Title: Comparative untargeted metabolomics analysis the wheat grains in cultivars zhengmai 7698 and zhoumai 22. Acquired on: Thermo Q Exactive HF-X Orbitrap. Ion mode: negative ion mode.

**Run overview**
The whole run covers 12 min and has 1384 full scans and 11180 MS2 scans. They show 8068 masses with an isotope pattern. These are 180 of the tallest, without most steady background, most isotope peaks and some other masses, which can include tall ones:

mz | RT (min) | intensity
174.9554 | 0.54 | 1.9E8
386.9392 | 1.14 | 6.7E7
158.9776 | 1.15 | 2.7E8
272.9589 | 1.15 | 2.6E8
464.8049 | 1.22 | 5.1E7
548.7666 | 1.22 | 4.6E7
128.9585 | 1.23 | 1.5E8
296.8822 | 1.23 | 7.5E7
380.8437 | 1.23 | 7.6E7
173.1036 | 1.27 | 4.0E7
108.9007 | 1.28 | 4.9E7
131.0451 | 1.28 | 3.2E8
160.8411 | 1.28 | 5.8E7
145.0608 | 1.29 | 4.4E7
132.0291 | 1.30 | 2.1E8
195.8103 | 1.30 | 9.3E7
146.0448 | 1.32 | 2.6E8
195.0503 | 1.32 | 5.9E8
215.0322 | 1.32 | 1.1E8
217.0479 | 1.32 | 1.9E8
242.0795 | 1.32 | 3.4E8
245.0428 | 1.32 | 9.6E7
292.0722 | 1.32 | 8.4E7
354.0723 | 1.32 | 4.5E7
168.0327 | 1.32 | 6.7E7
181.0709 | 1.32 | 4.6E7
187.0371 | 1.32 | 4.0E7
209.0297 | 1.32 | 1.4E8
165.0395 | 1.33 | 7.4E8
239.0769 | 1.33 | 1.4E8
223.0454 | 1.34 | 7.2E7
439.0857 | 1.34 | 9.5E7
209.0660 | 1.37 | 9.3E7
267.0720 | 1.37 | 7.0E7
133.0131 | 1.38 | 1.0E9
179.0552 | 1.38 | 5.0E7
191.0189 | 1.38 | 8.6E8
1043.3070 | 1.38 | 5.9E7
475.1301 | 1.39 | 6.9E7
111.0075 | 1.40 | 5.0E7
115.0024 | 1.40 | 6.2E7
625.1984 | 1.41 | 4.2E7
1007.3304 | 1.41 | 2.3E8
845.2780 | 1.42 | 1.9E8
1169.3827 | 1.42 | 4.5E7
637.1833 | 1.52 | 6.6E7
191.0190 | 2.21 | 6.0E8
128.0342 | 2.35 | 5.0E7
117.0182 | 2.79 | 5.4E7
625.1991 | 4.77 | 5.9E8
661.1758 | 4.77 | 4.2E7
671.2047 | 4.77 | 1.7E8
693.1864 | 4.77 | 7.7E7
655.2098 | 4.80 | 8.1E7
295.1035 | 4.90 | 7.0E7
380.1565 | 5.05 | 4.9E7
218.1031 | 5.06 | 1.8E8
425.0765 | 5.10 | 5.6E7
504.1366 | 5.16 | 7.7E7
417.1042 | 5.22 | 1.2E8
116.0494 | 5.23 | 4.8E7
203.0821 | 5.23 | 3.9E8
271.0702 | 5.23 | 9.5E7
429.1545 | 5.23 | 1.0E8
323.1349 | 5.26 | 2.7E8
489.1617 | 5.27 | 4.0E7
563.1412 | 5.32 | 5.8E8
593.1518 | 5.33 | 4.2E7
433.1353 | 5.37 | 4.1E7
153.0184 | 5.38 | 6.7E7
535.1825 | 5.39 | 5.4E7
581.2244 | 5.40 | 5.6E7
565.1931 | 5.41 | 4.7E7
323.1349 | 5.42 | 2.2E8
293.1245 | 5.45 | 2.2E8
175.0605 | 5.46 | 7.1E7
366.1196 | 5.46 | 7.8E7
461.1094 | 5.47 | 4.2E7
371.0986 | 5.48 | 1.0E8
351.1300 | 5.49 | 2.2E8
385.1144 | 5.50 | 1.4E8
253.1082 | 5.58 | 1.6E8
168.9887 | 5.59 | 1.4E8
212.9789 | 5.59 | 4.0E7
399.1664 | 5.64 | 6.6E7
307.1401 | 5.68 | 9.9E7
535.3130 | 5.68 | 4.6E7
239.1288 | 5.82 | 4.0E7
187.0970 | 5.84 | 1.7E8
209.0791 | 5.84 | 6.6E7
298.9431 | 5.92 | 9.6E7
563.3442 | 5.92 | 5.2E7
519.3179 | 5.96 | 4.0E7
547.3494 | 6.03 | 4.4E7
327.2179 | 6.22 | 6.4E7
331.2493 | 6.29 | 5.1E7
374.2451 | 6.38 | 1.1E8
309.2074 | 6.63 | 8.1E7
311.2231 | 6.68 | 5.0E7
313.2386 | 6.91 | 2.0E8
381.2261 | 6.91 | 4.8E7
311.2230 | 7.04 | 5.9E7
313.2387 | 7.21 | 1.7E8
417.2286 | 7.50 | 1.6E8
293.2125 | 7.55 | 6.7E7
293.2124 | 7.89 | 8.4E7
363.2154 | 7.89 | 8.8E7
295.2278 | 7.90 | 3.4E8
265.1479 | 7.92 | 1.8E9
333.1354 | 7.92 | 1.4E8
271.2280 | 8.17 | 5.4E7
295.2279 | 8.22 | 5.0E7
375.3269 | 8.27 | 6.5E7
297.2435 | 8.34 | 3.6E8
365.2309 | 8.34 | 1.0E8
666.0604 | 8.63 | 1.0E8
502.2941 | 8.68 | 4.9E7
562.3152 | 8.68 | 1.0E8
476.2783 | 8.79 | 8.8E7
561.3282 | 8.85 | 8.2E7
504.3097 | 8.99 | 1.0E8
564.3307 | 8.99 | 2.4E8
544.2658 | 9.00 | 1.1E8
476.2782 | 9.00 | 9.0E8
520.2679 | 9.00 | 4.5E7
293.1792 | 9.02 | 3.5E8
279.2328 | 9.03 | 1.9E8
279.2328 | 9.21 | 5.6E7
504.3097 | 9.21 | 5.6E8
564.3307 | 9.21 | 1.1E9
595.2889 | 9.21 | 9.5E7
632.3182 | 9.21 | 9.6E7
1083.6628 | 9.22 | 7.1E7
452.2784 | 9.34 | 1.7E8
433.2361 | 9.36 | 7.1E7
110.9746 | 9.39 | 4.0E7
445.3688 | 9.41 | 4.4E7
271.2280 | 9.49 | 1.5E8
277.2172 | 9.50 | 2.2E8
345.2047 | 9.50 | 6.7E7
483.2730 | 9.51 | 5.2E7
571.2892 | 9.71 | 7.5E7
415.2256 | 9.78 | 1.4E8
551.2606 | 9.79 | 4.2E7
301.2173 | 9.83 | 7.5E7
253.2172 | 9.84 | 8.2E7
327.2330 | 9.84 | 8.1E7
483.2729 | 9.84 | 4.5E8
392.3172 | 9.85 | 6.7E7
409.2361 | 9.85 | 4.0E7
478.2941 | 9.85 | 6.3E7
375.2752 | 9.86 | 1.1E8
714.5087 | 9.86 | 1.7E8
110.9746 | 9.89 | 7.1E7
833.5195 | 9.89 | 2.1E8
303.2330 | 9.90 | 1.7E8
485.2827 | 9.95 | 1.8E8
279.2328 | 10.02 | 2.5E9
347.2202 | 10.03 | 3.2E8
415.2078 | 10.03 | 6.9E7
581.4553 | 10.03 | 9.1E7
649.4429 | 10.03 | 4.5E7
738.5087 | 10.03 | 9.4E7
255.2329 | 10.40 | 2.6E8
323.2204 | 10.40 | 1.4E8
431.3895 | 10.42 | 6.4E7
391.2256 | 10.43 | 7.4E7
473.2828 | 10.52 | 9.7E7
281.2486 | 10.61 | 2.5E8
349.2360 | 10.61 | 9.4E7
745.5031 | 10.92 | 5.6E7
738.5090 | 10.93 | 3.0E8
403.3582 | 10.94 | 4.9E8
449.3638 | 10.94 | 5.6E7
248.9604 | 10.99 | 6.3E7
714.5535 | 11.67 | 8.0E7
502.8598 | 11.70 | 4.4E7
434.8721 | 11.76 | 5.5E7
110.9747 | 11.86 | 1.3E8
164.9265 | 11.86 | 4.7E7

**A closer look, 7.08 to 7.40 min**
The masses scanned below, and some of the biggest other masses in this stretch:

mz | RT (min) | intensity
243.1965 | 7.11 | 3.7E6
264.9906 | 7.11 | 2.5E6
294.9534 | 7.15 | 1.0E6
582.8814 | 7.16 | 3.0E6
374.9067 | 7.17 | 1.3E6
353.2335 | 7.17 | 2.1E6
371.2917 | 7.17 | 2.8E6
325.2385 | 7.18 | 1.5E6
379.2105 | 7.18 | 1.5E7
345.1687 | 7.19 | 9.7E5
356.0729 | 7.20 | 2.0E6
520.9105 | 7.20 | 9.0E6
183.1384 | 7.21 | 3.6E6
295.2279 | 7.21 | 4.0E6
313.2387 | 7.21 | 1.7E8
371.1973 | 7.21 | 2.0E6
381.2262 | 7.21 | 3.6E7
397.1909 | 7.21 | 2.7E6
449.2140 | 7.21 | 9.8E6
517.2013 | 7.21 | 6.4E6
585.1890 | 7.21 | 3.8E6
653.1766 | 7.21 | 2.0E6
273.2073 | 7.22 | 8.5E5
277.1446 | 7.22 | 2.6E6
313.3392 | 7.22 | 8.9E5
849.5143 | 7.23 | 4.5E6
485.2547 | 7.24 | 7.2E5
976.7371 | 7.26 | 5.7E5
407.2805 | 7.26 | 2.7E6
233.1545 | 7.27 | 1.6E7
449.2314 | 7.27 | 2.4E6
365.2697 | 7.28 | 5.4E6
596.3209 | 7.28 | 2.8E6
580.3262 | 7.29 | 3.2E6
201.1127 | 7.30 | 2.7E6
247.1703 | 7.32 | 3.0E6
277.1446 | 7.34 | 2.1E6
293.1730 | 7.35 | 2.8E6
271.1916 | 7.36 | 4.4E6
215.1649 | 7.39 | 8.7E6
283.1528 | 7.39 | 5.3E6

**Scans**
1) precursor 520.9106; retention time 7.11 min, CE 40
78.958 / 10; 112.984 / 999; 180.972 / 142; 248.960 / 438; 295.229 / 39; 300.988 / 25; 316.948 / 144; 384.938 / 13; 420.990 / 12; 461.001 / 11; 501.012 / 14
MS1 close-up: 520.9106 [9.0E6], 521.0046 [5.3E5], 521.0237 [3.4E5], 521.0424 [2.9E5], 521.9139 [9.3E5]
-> Reads as inorganic or metal-containing ion.

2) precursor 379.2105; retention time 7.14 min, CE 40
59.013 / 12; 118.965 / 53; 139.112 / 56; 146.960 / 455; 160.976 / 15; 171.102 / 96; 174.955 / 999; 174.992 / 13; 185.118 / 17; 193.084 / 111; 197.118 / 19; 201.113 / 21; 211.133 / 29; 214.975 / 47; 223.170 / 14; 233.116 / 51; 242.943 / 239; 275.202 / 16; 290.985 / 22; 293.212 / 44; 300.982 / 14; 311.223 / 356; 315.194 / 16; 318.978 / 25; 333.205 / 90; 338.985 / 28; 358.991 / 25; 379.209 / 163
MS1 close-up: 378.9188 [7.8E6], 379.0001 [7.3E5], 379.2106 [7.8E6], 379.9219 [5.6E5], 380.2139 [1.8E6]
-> Unassigned. The spectrum may be mixed.

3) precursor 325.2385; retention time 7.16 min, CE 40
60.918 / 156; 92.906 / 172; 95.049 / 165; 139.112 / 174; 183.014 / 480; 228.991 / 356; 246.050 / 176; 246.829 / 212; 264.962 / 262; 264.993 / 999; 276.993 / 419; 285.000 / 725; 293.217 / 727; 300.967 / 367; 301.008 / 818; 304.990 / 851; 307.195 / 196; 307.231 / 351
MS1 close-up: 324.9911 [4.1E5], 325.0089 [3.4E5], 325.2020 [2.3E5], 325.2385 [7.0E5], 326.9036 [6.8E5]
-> Unassigned. The spectrum may be mixed.

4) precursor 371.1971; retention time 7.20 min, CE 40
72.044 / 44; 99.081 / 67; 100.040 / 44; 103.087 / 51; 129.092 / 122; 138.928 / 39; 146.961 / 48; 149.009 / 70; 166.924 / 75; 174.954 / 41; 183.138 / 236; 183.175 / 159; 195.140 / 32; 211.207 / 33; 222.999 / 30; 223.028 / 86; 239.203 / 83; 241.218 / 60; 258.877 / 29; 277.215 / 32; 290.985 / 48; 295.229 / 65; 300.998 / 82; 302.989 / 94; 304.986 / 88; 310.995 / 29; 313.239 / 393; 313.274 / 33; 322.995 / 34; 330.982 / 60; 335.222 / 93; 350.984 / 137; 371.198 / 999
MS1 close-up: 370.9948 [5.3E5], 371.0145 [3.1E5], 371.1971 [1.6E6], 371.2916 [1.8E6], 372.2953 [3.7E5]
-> Unknown. The spectrum may be mixed.

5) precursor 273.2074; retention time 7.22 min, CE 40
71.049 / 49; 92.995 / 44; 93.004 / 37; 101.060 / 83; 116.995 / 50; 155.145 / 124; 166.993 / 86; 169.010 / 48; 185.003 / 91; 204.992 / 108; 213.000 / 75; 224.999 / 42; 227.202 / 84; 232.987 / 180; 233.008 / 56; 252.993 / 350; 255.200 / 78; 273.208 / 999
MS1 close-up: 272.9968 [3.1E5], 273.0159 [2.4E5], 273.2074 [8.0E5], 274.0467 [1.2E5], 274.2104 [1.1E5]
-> Unassigned.

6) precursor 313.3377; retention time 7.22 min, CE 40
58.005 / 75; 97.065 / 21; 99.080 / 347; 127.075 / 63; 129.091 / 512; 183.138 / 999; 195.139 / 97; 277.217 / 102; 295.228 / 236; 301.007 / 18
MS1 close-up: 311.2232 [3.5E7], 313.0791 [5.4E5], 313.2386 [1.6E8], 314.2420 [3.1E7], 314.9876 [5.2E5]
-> Unknown. The spectrum may be mixed.

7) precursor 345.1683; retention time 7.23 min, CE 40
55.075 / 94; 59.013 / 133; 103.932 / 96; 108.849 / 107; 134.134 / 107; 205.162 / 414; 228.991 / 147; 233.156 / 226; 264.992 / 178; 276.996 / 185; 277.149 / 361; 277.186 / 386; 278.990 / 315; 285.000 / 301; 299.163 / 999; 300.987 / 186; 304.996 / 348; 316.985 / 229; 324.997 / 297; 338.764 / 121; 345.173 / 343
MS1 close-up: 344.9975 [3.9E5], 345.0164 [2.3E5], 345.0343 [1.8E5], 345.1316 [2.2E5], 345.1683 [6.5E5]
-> Ion formula probably C20H25O5-. Much of the strong signal is not assigned to this ion. The spectrum may be mixed.

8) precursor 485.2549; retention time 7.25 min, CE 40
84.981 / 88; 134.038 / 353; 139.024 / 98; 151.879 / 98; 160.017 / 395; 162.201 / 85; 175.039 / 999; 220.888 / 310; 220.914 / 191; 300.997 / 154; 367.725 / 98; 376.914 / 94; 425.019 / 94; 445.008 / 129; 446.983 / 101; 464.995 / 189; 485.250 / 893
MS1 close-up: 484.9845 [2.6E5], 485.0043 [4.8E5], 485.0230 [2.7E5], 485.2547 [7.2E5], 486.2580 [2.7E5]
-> Ion formula probably C28H37O7-. The spectrum may be mixed.

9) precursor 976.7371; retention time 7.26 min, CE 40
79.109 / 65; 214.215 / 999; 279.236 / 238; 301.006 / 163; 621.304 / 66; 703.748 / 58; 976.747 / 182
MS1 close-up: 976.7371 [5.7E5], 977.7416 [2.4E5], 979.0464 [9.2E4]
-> Ion formula probably C57H103NO9P-. A better scan would help confirm this. Much of the strong signal is not assigned to this ion.

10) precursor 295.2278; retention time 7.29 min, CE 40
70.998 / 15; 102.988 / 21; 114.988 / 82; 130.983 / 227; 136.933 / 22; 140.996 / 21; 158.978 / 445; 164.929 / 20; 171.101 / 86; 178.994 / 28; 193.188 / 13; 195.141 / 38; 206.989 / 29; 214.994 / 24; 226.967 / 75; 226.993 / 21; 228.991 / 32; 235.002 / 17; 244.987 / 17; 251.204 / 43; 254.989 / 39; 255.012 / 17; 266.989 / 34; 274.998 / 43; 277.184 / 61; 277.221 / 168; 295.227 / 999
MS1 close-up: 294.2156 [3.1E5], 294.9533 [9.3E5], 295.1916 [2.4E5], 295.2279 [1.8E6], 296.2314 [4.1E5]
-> Ion formula probably C18H31O3-. The spectrum may be mixed.

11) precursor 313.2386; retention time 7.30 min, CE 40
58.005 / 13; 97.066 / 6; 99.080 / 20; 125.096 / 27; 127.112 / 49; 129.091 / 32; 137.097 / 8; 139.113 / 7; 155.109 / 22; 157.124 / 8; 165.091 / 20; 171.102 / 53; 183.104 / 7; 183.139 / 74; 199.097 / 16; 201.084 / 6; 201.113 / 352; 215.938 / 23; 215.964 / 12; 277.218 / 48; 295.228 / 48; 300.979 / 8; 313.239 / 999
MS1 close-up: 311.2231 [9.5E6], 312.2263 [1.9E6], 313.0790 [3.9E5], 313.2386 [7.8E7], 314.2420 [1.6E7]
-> C18H34O4, seen as [M-H]-: FA 18:1;O2. (fatty acid).
Annotated peaks:
  125.096 = C8H13O-
  127.112 = C8H15O-
  129.091 = C7H13O2-
  139.113 = C9H15O-
  165.091 = C10H13O2-
  171.102 = C9H15O3-
  183.139 = C11H19O2-
  201.113 = C10H17O4-
  313.239 = C18H33O4- (precursor)

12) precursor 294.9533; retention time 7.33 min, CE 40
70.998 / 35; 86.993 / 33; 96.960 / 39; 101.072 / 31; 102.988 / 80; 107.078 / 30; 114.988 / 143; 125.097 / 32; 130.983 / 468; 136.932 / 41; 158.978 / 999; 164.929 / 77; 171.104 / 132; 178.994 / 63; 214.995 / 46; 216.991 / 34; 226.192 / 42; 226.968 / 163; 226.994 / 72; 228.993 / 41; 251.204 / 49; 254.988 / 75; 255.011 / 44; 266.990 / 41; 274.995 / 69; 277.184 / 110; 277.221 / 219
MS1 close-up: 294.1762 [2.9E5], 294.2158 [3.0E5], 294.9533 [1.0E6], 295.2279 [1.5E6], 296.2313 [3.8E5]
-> Reads as inorganic or metal-containing ion. A better scan would help confirm this. The spectrum may be mixed.

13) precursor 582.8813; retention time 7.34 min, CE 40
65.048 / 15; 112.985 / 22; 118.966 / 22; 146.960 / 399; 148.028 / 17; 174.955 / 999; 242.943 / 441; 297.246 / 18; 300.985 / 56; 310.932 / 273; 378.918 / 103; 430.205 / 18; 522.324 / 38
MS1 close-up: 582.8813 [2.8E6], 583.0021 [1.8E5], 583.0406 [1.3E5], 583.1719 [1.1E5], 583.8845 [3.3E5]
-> Reads as inorganic or metal-containing ion.

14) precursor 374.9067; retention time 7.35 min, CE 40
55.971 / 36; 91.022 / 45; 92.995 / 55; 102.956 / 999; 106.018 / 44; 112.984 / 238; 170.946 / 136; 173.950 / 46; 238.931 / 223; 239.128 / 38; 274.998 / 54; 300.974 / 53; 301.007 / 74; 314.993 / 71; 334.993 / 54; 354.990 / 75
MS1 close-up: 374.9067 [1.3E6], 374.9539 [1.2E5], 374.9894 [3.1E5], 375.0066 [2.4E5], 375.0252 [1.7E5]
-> Likely salt cluster ion: C5H5O10ClNa5-. A better scan would help confirm this.

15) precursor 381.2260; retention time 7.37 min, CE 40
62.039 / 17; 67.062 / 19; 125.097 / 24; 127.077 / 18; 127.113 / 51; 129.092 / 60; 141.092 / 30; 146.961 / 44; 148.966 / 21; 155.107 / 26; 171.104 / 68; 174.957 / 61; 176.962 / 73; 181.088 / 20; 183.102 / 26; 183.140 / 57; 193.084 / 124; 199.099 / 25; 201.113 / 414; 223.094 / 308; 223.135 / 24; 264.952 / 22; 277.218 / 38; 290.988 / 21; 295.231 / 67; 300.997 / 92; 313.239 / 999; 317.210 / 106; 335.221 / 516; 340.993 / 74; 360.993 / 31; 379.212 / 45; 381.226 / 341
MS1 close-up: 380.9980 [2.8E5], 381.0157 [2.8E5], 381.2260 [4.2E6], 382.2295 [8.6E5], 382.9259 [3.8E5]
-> Comes out with scan 11, and the two masses fit one molecule, C18H34O4, as [M-H]- there and [M-H+HCOONa]- here. The ion is then C19H34NaO6-.

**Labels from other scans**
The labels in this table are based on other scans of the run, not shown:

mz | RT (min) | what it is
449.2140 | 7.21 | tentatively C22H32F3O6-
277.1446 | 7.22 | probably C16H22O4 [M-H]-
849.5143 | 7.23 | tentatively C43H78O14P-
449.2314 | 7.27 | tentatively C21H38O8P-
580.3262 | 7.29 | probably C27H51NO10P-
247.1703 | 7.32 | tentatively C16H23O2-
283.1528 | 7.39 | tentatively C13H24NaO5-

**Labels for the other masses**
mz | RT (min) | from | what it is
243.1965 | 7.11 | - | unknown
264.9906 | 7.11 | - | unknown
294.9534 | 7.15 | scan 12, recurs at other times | probably an inorganic or metal-containing ion (perhaps background, or a peak's tail)
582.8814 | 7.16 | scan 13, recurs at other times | probably an inorganic or metal-containing ion (perhaps background, or a peak's tail)
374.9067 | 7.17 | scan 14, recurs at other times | probably a salt cluster ion (perhaps background, or a peak's tail)
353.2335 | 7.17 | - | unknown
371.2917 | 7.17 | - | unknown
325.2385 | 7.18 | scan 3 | unknown
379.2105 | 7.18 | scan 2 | unknown
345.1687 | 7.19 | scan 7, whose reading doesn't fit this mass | unknown
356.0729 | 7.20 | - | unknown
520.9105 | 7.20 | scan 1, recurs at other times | probably an inorganic or metal-containing ion (perhaps background, or a peak's tail)
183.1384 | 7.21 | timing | probably an in-source fragment of the molecule that gives 313.2387 (putatively FA 18:1;O2)
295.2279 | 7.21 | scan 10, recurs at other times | tentatively C18H31O3- (the spectrum may be mixed) (perhaps background, or a peak's tail)
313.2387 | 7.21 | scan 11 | putatively FA 18:1;O2, C18H34O4 [M-H]-
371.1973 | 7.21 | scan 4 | unknown
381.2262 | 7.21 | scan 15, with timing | probably [M-H+HCOONa]- of the molecule that gives 313.2387 (putatively FA 18:1;O2)
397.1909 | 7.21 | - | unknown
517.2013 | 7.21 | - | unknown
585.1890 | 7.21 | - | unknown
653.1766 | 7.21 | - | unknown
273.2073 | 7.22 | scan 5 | unknown
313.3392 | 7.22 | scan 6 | unknown
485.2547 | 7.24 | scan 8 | tentatively C28H37O7- (the spectrum may be mixed)
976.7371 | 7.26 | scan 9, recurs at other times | tentatively C57H103NO9P- (the spectrum may be mixed) (perhaps background, or a peak's tail)
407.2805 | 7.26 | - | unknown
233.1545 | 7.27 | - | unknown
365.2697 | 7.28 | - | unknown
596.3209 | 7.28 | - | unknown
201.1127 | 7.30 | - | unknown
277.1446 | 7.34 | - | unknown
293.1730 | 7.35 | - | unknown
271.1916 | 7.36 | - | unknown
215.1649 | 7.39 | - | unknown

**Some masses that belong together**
- At 7.21 min, 3 masses probably come from one molecule, putatively FA 18:1;O2 (C18H34O4): 313.2387 [M-H]-, 381.2262 [M-H+HCOONa]- and 183.1384 fragment.